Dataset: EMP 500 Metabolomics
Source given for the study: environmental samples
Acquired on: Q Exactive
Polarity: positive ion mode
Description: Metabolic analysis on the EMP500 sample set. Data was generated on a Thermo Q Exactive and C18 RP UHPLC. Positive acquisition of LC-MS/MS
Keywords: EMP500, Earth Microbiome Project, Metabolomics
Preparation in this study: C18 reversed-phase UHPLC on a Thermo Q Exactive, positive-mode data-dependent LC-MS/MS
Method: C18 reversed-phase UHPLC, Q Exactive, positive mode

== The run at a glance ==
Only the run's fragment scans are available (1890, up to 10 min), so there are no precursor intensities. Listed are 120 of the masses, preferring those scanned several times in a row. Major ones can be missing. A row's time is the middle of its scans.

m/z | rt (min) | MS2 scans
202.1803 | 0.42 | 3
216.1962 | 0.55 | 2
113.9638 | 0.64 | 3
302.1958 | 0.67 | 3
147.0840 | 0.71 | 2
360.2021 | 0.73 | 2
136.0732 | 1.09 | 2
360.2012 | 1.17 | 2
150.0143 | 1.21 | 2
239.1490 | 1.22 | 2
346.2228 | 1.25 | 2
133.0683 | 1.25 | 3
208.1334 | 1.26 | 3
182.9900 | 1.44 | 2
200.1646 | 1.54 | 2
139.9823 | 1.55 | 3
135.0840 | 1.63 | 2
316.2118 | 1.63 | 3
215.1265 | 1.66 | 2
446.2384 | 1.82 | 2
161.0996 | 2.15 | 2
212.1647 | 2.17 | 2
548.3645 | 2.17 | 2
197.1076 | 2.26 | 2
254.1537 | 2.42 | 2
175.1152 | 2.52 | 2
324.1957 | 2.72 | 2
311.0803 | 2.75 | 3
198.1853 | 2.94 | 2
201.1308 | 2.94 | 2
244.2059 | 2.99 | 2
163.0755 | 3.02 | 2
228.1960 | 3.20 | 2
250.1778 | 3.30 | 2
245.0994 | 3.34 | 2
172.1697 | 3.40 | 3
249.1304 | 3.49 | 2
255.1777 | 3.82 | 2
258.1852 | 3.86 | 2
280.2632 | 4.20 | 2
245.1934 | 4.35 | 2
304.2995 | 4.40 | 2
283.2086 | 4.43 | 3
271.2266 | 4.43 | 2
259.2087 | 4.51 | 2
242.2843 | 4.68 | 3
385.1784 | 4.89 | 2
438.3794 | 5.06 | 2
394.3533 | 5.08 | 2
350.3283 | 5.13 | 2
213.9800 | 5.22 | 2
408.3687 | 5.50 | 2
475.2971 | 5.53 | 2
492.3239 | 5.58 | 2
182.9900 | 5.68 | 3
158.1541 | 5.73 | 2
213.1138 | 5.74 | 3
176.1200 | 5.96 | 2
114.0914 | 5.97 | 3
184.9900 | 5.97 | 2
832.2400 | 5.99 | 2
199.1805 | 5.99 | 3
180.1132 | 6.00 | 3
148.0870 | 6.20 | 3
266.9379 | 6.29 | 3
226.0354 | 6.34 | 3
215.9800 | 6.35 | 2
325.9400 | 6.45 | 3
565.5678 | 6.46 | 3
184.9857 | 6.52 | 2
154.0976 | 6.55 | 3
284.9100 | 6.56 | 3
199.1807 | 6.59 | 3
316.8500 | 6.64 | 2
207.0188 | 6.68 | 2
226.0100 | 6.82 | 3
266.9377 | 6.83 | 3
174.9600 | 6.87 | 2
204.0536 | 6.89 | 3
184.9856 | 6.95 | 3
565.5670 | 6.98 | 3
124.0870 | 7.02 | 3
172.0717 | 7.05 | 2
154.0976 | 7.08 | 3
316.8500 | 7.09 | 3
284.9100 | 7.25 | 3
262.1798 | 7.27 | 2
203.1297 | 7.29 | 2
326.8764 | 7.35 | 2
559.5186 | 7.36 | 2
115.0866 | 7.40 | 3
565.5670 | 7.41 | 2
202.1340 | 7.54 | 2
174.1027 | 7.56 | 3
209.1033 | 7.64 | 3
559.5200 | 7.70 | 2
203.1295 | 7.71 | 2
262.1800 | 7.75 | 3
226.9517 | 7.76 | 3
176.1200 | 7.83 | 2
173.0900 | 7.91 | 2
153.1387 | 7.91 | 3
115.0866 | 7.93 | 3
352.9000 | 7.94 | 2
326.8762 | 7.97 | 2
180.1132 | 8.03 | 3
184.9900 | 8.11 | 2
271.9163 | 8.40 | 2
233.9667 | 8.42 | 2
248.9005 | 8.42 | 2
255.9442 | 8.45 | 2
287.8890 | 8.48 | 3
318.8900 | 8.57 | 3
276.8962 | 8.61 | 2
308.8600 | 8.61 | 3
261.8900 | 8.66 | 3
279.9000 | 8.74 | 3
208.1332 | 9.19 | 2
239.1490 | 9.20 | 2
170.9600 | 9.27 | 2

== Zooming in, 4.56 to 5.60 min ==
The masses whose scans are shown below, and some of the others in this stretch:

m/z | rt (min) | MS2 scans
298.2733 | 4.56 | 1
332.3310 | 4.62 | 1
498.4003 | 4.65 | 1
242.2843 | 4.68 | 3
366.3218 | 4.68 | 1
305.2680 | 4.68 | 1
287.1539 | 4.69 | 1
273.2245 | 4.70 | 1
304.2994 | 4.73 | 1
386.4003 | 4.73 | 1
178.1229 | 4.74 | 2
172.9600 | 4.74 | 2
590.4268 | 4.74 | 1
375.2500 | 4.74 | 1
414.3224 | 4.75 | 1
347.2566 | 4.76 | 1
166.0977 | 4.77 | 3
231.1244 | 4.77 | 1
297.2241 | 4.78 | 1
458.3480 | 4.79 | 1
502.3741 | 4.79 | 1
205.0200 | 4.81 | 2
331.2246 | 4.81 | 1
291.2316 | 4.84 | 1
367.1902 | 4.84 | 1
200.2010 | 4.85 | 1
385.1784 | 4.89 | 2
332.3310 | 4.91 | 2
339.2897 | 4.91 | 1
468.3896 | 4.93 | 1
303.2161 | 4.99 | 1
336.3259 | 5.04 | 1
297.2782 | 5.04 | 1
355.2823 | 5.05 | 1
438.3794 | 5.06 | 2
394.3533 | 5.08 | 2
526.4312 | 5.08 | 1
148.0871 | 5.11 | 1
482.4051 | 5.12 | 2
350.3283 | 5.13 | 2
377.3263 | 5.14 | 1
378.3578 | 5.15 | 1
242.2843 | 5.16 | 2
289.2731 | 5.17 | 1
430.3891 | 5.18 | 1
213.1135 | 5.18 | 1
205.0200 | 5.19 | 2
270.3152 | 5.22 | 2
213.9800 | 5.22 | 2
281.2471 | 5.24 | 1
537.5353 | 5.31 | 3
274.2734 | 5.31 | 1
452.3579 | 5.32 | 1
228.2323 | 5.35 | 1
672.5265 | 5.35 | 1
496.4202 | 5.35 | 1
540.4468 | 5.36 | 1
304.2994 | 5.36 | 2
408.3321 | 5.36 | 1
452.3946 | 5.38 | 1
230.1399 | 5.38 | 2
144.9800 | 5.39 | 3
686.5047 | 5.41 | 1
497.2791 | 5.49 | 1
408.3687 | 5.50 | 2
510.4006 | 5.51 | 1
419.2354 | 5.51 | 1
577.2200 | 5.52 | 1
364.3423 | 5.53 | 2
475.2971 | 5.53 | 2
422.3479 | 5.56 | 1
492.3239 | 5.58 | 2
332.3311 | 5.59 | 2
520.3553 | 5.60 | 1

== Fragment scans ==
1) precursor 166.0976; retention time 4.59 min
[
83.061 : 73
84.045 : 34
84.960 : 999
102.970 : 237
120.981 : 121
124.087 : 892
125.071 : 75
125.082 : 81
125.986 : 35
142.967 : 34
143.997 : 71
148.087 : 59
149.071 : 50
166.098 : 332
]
Best ion formula, uncertain: C8H12N3O+. Some main peaks are unassigned, so the spectrum may be mixed.

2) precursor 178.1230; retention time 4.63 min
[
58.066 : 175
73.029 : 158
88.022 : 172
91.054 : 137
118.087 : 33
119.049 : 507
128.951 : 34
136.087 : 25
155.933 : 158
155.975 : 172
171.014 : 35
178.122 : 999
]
Ion formula C11H16NO+; adduct and structure open. Estimated probability 1.00.
Peaks:
- 58.066 = C3H8N+
- 91.054 = C7H7+
- 119.049 = C8H7O+
- 178.122 = precursor
Candidates for C11H16NO [M]+, with the chance of each:
- trimethyl(phenacyl)azanium, C[N+](C)(C)CC(=O)c1ccccc1, p=40%
- (2-formylphenyl)methyl-trimethylazanium, C[N+](C)(C)Cc1ccccc1C=O, p=14%
- (3-formylphenyl)methyl-trimethylazanium, C[N+](C)(C)Cc1cccc(C=O)c1, p=10%
- (4-formylphenyl)methyl-trimethylazanium, C[N+](C)(C)Cc1ccc(C=O)cc1, p=3%
- none of these, p=33%

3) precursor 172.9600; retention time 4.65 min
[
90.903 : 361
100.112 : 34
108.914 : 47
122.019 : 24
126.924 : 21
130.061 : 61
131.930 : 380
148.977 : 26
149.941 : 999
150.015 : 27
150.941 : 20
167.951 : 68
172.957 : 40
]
Reads as inorganic or metal-containing ion. Estimated probability 0.80.

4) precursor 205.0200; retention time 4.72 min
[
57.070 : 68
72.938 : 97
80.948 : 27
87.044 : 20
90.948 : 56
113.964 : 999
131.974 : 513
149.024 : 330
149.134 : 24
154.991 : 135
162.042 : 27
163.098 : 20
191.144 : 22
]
Reads as inorganic or metal-containing ion. Estimated probability 0.80.

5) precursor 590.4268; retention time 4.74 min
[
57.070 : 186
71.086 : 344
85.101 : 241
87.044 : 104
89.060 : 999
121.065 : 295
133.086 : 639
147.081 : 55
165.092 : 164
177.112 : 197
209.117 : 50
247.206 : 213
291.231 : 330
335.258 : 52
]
Tentatively CCCCCCCCCc1ccc(OCCOCCOCCOCCOCCOCCOCCOCCO)cc1 or a related isomer (C31H56O9, [M+NH4]+). Estimated probability 0.53. Class: Phenol ethers.
Peaks:
- 57.070 = C4H9+
- 71.086 = C5H11+
- 85.101 = C6H13+
- 87.044 = C4H7O2+
- 121.065 = C8H9O+
- 147.081 = C10H11O+
- 165.092 = C10H13O2+
- 209.117 = C12H17O3+
- 247.206 = C17H27O+
- 291.231 = C19H31O2+
Candidates for C31H56O9 [M+NH4]+, with the chance of each:
- CCCCCCCCCc1ccc(OCCOCCOCCOCCOCCOCCOCCOCCO)cc1, p=42%
- CCCCCCC(C)(C)c1ccc(OCCOCCOCCOCCOCCOCCOCCOCCO)cc1, p=7%
- CCC(C)CCC(CC)c1ccc(OCCOCCOCCOCCOCCOCCOCCOCCO)cc1, p=3%
- none of these, p=48%

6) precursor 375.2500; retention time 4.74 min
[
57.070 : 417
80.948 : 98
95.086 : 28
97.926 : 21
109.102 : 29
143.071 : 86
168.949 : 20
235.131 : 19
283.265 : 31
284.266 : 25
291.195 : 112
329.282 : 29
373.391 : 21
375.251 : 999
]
Best ion formula, uncertain: C21H36NaO4+. A better scan would help confirm this. Estimated probability 0.71.
Peaks:
- 57.070 = C4H9+
- 95.086 = C7H11+
- 109.102 = C8H13+
- 143.071 = C7H11O3+
- 235.131 = C12H20NaO3+
- 283.265 = C18H35O2+
- 375.251 = precursor
Candidates for C21H36O4 [M+Na]+, with the chance of each:
- ethyl 5-tetradecoxyfuran-2-carboxylate, CCCCCCCCCCCCCCOc1ccc(C(=O)OCC)o1, p=17%
- none of these, p=83%

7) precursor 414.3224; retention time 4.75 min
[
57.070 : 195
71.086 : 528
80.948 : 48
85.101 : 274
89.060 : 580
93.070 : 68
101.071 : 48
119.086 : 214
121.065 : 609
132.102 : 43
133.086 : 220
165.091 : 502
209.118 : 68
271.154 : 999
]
Tentatively nonoxynol 4, CCCCCCCCCc1ccc(OCCOCCOCCOCCO)cc1 or a related isomer (C23H40O5, [M+NH4]+). Estimated probability 0.51.
Peaks:
- 57.070 = C4H9+
- 71.086 = C5H11+
- 85.101 = C6H13+
- 93.070 = C7H9+
- 119.086 = C9H11+
- 121.065 = C8H9O+
- 165.091 = C10H13O2+
- 209.118 = C12H17O3+
- 271.154 = C14H23O5+

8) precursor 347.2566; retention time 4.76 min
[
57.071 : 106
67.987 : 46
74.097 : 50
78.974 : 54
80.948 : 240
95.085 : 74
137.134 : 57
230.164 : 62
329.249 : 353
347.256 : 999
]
Ion formula C22H35O3+; adduct and structure open. A better scan would help confirm this. Estimated probability 0.91.
Peaks:
- 57.071 = C4H9+
- 95.085 = C7H11+
- 329.249 = C22H33O2+
- 347.256 = precursor

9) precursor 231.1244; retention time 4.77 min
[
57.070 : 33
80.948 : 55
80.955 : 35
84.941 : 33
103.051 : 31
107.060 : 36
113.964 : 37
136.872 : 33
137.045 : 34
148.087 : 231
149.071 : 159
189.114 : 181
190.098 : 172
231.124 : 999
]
Ion formula C12H15N4O+; adduct and structure open. A better scan would help confirm this. Estimated probability 0.97.
Peaks:
- 57.070 = C4H9+
- 107.060 = C6H7N2+
- 137.045 = C5H5N4O+
- 148.087 = C8H10N3+
- 149.071 = C8H9N2O+
- 189.114 = C10H13N4+
- 190.098 = C10H12N3O+
- 231.124 = precursor

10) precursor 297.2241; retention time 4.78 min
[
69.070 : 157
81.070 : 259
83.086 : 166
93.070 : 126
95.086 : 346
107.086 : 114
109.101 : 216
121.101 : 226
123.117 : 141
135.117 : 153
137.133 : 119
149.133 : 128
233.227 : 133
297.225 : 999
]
Candidate ion formulas, none certain: C18H33OS+, score 0.12. Fragments with one fitting formula: 149.133 C11H17+, 137.133 C10H17+, 135.117 C10H15+, 123.117 C9H15+, 121.101 C9H13+, 109.101 C8H13+, 107.086 C8H11+, 95.086 C7H11+, 93.070 C7H9+, 83.086 C6H11+, 81.070 C6H9+, 69.070 C5H9+.

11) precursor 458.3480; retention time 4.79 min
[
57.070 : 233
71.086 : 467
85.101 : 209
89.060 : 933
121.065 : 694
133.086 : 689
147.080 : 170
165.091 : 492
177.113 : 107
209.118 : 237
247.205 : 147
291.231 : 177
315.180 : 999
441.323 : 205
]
Likely formula C25H44O6 ([M+NH4]+, ion C25H48NO6+). Estimated probability 0.98. Class: Benzene and substituted derivatives.
Peaks:
- 57.070 = C4H9+
- 71.086 = C5H11+
- 85.101 = C6H13+
- 121.065 = C8H9O+
- 147.080 = C10H11O+
- 165.091 = C10H13O2+
- 209.118 = C12H17O3+
- 247.205 = C17H27O+
- 315.180 = C16H27O6+
- 441.323 = C25H45O6+
Candidates for C25H44O6 [M+NH4]+, with the chance of each:
- CCCCCCC(C)(C)c1ccc(OCCOCCOCCOCCOCCO)cc1, p=28%
- CCCCCCCCCc1ccc(OCCOCCOCCOCCOCCO)cc1, p=14%
- none of these, p=58%

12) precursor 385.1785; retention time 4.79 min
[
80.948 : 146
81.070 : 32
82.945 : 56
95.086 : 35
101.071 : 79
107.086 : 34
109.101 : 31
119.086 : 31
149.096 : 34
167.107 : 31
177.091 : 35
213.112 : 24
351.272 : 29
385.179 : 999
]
Fragments with one fitting formula: 119.086 C9H11+, 109.101 C8H13+, 107.086 C8H11+, 101.071 C4H9N2O+, 95.086 C7H11+, 81.070 C6H9+.

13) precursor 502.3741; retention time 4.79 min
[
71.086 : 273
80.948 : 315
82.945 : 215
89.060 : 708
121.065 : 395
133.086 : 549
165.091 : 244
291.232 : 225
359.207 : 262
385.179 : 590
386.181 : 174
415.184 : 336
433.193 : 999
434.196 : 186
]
Likely formula C27H48O7 ([M+NH4]+, ion C27H52NO7+). Some main peaks are unassigned, so the spectrum may be mixed.

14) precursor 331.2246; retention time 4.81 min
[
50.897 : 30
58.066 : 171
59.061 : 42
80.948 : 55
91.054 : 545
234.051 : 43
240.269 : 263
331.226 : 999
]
Best ion formula, uncertain: C21H31O3+. A better scan would help confirm this. Estimated probability 0.77.
Peaks:
- 91.054 = C7H7+
- 331.226 = precursor

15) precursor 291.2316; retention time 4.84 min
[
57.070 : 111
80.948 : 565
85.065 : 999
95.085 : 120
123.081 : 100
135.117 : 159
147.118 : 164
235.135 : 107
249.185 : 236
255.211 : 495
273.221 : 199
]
[M+H]+ of C19H30O2; best candidate, uncertain: androst-5-en-3beta,17beta-diol, CC12CCC(O)CC1=CCC1C2CCC2(C)C(O)CCC12. Estimated probability 0.69. Class: Steroids and steroid derivatives.
Peaks:
- 57.070 = C4H9+
- 85.065 = C5H9O+
- 95.085 = C7H11+
- 123.081 = C8H11O+
- 135.117 = C10H15+
- 147.118 = C11H15+
- 249.185 = C16H25O2+
- 255.211 = C19H27+
- 273.221 = C19H29O+
Candidates for C19H30O2 [M+H]+, with the chance of each:
- androst-5-en-3beta,17beta-diol, CC12CCC(O)CC1=CCC1C2CCC2(C)C(O)CCC12, p=69%
- CC12CCC(O)CC1CCC1C2CCC23CC2(O)CCC13, p=7%
- CC1C=C2CC(O)CCC2C2CCC3(C)C(O)CCC3C12, p=4%
- none of these, p=20%

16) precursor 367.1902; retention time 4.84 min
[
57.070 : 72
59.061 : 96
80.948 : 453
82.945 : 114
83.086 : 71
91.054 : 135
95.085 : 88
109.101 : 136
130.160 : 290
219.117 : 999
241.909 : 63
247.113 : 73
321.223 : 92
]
Best ion formula, uncertain: C23H27O4+. Estimated probability 0.79.
Peaks:
- 57.070 = C4H9+
- 83.086 = C6H11+
- 91.054 = C7H7+
- 95.085 = C7H11+
- 109.101 = C8H13+
- 219.117 = C17H15+
- 247.113 = C18H15O+

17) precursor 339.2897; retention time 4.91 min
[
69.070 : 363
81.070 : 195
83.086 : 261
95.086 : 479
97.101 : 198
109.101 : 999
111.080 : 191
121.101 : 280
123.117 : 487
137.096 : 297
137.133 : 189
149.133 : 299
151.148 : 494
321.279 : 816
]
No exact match. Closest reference: FA 18:1 ([M+H]+ 283.2632), shifted by +56.0262 (+C3H4O). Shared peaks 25, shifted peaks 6. Ion C21H39O3+, neutral C21H38O3. The scaffold is a hypothesis.
Peaks:
- 69.070 = C5H9+
- 81.070 = C6H9+
- 83.086 = C6H11+
- 95.086 = C7H11+
- 97.101 = C7H13+
- 109.101 = C8H13+
- 111.080 = C7H11O+
- 121.101 = C9H13+
- 123.117 = C9H15+
- 137.096 = C9H13O+
- 137.133 = C10H17+
- 149.133 = C11H17+
- 151.148 = C11H19+
- 321.279 = C21H37O2+

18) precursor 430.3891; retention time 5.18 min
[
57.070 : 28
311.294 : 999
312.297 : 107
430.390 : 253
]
Ion formula C25H52NO4+; adduct and structure open. Estimated probability 0.93. Class: Fatty Acyls.
Peaks:
- 311.294 = C20H39O2+
- 430.390 = precursor
Candidates for C25H52NO4 [M]+, with the chance of each:
- bis(2-hydroxyethyl)-methyl-(2-octadecanoyloxyethyl)azanium, CCCCCCCCCCCCCCCCCC(=O)OCC[N+](C)(CCO)CCO, p=36%
- none of these, p=64%

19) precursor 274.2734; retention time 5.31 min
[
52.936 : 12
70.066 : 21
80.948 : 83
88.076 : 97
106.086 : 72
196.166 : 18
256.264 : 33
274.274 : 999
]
Ion formula C16H36NO2+; adduct and structure open. Estimated probability 0.99. Class: Fatty Acyls.
Peaks:
- 256.264 = C16H34NO+
- 274.274 = precursor

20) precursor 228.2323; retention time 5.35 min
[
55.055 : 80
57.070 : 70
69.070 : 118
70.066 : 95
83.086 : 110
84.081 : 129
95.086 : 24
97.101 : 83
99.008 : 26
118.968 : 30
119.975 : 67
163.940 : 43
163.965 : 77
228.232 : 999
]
Likely formula C14H29NO ([M+H]+, ion C14H30NO+). Estimated probability 0.87.
Peaks:
- 55.055 = C4H7+
- 57.070 = C4H9+
- 69.070 = C5H9+
- 70.066 = C4H8N+
- 83.086 = C6H11+
- 84.081 = C5H10N+
- 95.086 = C7H11+
- 97.101 = C7H13+
- 228.232 = precursor

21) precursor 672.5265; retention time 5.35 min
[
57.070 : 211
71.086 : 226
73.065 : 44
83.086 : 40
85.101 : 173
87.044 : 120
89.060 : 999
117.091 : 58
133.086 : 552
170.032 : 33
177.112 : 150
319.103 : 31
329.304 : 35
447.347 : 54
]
Tentatively CCCCCCCCCCCCCCOCCOCCOCCOCCOCCOCCOCCOCCOCCOCCO or a related isomer (C34H70O11, [M+NH4]+). Estimated probability 0.60. Class: Organooxygen compounds.
Peaks:
- 57.070 = C4H9+
- 71.086 = C5H11+
- 73.065 = C4H9O+
- 83.086 = C6H11+
- 85.101 = C6H13+
- 87.044 = C4H7O2+
- 89.060 = C4H9O2+
- 117.091 = C6H13O2+
- 133.086 = C6H13O3+
- 177.112 = C8H17O4+

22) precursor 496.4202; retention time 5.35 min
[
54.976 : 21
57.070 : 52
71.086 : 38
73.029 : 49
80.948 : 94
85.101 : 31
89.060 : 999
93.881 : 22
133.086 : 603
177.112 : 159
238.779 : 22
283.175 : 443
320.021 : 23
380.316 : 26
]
Likely formula C26H54O7 ([M+NH4]+, ion C26H58NO7+). Estimated probability 0.90. Class: Organooxygen compounds.
Peaks:
- 57.070 = C4H9+
- 73.029 = C3H5O2+
- 283.175 = C12H27O7+

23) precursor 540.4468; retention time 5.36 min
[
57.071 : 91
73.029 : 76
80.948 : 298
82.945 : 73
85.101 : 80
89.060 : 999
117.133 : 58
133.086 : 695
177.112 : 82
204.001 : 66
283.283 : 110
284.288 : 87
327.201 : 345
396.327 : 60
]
Tentatively CCCCCCCCCCCCCCOCCOCCOCCOCCOCCOCCOCCO or a related isomer (C28H58O8, [M+NH4]+). Estimated probability 0.57. Class: Organooxygen compounds.
Peaks:
- 57.071 = C4H9+
- 73.029 = C3H5O2+
- 85.101 = C6H13+
- 327.201 = C14H31O8+

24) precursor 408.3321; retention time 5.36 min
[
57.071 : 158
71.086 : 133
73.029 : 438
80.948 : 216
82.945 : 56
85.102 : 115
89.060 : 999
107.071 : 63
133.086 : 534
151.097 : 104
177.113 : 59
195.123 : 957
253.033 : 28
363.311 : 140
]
[M+NH4]+ of C21H42O6; probably 2-[2-[2-(2-dodecoxyethoxy)ethoxy]ethoxy]ethyl formate, CCCCCCCCCCCCOCCOCCOCCOCCOC=O or a near isomer. Estimated probability 0.70. Class: Carboxylic acids and derivatives.
Peaks:
- 57.071 = C4H9+
- 71.086 = C5H11+
- 73.029 = C3H5O2+
- 85.102 = C6H13+
- 107.071 = C4H11O3+
- 151.097 = C6H15O4+
- 195.123 = C8H19O5+
- 363.311 = C20H43O5+

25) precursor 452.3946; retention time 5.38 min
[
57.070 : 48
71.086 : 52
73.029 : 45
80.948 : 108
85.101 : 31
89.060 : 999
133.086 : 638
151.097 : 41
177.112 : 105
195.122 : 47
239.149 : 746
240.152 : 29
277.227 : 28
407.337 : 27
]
[M+NH4]+ of C24H50O6; probably CCCCCCCCCCCCCCOCCOCCOCCOCCOCCO or a near isomer. Estimated probability 0.74. Class: Organooxygen compounds.
Peaks:
- 57.070 = C4H9+
- 71.086 = C5H11+
- 73.029 = C3H5O2+
- 151.097 = C6H15O4+
- 195.122 = C8H19O5+
- 239.149 = C10H23O6+

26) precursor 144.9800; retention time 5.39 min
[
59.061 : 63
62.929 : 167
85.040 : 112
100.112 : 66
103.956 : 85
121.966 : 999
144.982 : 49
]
Reads as inorganic or metal-containing ion. A better scan would help confirm this. Estimated probability 0.71.

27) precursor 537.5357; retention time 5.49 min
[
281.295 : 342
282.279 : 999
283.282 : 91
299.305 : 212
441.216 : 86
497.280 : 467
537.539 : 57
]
Tentatively N-[2-(hexadecanoylamino)ethyl]hexadecanamide, CCCCCCCCCCCCCCCC(=O)NCCNC(=O)CCCCCCCCCCCCCCC or a related isomer (C34H68N2O2, [M+H]+). Estimated probability 0.66. Class: Fatty Acyls.
Peaks:
- 281.295 = C18H37N2+
- 282.279 = C18H36NO+
- 299.305 = C18H39N2O+
- 537.539 = precursor

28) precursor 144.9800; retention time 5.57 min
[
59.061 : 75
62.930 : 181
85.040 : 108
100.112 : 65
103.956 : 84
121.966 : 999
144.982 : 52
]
Reads as inorganic or metal-containing ion. A better scan would help confirm this. Estimated probability 0.69.

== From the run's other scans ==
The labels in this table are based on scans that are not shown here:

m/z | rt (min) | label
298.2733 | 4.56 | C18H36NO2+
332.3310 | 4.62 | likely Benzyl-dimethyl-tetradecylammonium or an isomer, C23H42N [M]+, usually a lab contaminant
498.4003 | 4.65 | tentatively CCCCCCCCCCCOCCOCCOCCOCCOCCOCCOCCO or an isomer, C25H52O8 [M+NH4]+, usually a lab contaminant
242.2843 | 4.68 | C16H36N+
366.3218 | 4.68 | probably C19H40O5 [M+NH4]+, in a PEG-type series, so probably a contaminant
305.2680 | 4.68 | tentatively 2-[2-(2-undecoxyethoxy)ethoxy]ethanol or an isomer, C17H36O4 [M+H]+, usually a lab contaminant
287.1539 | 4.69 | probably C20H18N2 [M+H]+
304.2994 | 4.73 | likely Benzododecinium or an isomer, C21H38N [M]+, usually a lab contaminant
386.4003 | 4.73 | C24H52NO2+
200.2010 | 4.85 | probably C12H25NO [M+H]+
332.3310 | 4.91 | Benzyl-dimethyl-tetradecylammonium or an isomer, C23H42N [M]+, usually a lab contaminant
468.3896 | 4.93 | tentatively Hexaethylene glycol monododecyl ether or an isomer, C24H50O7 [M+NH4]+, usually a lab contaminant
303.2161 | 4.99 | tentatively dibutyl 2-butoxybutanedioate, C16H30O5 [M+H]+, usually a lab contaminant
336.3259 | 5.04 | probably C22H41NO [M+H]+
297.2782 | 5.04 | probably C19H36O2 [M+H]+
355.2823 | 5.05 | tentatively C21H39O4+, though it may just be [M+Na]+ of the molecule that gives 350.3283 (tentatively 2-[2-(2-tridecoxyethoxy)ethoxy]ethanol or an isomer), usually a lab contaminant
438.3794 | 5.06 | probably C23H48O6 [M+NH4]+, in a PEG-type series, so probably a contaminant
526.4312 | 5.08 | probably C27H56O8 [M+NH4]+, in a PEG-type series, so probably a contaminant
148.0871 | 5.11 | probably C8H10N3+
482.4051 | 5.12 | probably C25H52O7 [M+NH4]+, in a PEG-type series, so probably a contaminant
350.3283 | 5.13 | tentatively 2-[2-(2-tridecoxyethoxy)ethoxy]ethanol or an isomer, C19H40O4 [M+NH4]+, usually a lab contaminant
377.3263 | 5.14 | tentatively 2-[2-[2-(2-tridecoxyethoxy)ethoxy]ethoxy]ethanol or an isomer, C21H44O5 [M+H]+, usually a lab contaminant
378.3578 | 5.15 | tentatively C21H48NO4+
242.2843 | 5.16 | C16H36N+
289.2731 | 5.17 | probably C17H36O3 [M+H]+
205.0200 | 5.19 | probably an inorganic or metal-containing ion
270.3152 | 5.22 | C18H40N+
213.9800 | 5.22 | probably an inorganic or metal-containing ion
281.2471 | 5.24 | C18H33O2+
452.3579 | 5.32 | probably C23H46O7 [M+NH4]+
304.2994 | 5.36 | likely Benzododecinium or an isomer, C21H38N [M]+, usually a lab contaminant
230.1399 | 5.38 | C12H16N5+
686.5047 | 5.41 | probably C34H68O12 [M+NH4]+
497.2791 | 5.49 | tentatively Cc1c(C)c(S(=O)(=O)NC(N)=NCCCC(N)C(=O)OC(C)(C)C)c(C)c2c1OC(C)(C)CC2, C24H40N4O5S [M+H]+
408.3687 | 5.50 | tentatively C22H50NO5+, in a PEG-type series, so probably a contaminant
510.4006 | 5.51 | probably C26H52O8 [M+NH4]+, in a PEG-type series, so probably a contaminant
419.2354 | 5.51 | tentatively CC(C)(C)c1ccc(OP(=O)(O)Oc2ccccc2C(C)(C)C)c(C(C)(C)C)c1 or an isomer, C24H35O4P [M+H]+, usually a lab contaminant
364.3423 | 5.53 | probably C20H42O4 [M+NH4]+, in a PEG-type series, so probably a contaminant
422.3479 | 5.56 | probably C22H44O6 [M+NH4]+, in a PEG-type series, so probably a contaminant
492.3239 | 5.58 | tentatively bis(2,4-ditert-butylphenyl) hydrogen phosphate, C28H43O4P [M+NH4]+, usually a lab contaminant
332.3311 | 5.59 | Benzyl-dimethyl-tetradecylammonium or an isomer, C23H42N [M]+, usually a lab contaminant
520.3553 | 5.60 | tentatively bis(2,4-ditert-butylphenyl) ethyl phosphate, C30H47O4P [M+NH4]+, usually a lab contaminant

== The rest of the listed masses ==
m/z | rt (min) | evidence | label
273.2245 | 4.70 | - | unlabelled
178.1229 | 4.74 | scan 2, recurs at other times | C11H16NO+ (perhaps background, or a peak's tail)
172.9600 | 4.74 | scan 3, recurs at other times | probably an inorganic or metal-containing ion (perhaps background, or a peak's tail)
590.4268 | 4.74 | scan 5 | tentatively CCCCCCCCCc1ccc(OCCOCCOCCOCCOCCOCCOCCOCCO)cc1 or an isomer, C31H56O9 [M+NH4]+, usually a lab contaminant
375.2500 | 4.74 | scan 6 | tentatively C21H36NaO4+
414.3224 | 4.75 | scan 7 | tentatively nonoxynol 4 or an isomer, C23H40O5 [M+NH4]+, usually a lab contaminant
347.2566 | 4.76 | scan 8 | probably C22H35O3+
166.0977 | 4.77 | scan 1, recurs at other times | tentatively C8H12N3O+ (the spectrum may be mixed) (perhaps background, or a peak's tail)
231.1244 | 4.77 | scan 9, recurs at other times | probably C12H15N4O+ (perhaps background, or a peak's tail)
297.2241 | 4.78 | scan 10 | unlabelled
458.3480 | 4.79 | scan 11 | probably C25H44O6 [M+NH4]+, in a PEG-type series, so probably a contaminant
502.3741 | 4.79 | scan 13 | probably C27H48O7 [M+NH4]+ (the spectrum may be mixed), in a PEG-type series, so probably a contaminant
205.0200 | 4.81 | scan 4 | probably an inorganic or metal-containing ion
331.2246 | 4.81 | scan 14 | tentatively C21H31O3+
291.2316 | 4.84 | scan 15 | tentatively androst-5-en-3beta,17beta-diol, C19H30O2 [M+H]+
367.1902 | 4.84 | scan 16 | tentatively C23H27O4+
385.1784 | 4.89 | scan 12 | unlabelled
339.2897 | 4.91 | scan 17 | probably C21H38O3 [M+H]+
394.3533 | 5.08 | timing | probably [M+NH4]+ of the molecule that gives 377.3263 (C21H44O5), usually a lab contaminant
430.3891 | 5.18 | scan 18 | C25H52NO4+
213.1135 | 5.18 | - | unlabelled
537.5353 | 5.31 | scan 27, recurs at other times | tentatively N-[2-(hexadecanoylamino)ethyl]hexadecanamide or an isomer, C34H68N2O2 [M+H]+, usually a lab contaminant (perhaps background, or a peak's tail)
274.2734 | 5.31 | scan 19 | C16H36NO2+
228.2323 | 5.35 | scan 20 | probably C14H29NO [M+H]+
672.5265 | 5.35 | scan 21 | tentatively CCCCCCCCCCCCCCOCCOCCOCCOCCOCCOCCOCCOCCOCCOCCO or an isomer, C34H70O11 [M+NH4]+, usually a lab contaminant
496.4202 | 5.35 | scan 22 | probably C26H54O7 [M+NH4]+, in a PEG-type series, so probably a contaminant
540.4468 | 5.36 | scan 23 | tentatively CCCCCCCCCCCCCCOCCOCCOCCOCCOCCOCCOCCO or an isomer, C28H58O8 [M+NH4]+, usually a lab contaminant
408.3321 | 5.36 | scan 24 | likely 2-[2-[2-(2-dodecoxyethoxy)ethoxy]ethoxy]ethyl formate or an isomer, C21H42O6 [M+NH4]+, usually a lab contaminant
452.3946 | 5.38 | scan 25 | likely CCCCCCCCCCCCCCOCCOCCOCCOCCOCCO or an isomer, C24H50O6 [M+NH4]+, usually a lab contaminant
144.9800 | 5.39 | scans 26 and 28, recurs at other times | probably an inorganic or metal-containing ion (perhaps background, or a peak's tail)
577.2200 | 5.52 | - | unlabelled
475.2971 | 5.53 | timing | probably [M+H]+ of the molecule that gives 492.3239 (C28H43O4P), usually a lab contaminant

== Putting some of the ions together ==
- At 5.14 min, 2 masses probably come from one molecule, tentatively 2-[2-[2-(2-tridecoxyethoxy)ethoxy]ethoxy]ethanol or an isomer (C21H44O5), usually a lab contaminant: 377.3263 [M+H]+ and 394.3533 [M+NH4]+.
- At 5.58 min, 2 masses probably come from one molecule, tentatively bis(2,4-ditert-butylphenyl) hydrogen phosphate (C28H43O4P), usually a lab contaminant: 492.3239 [M+NH4]+ and 475.2971 [M+H]+.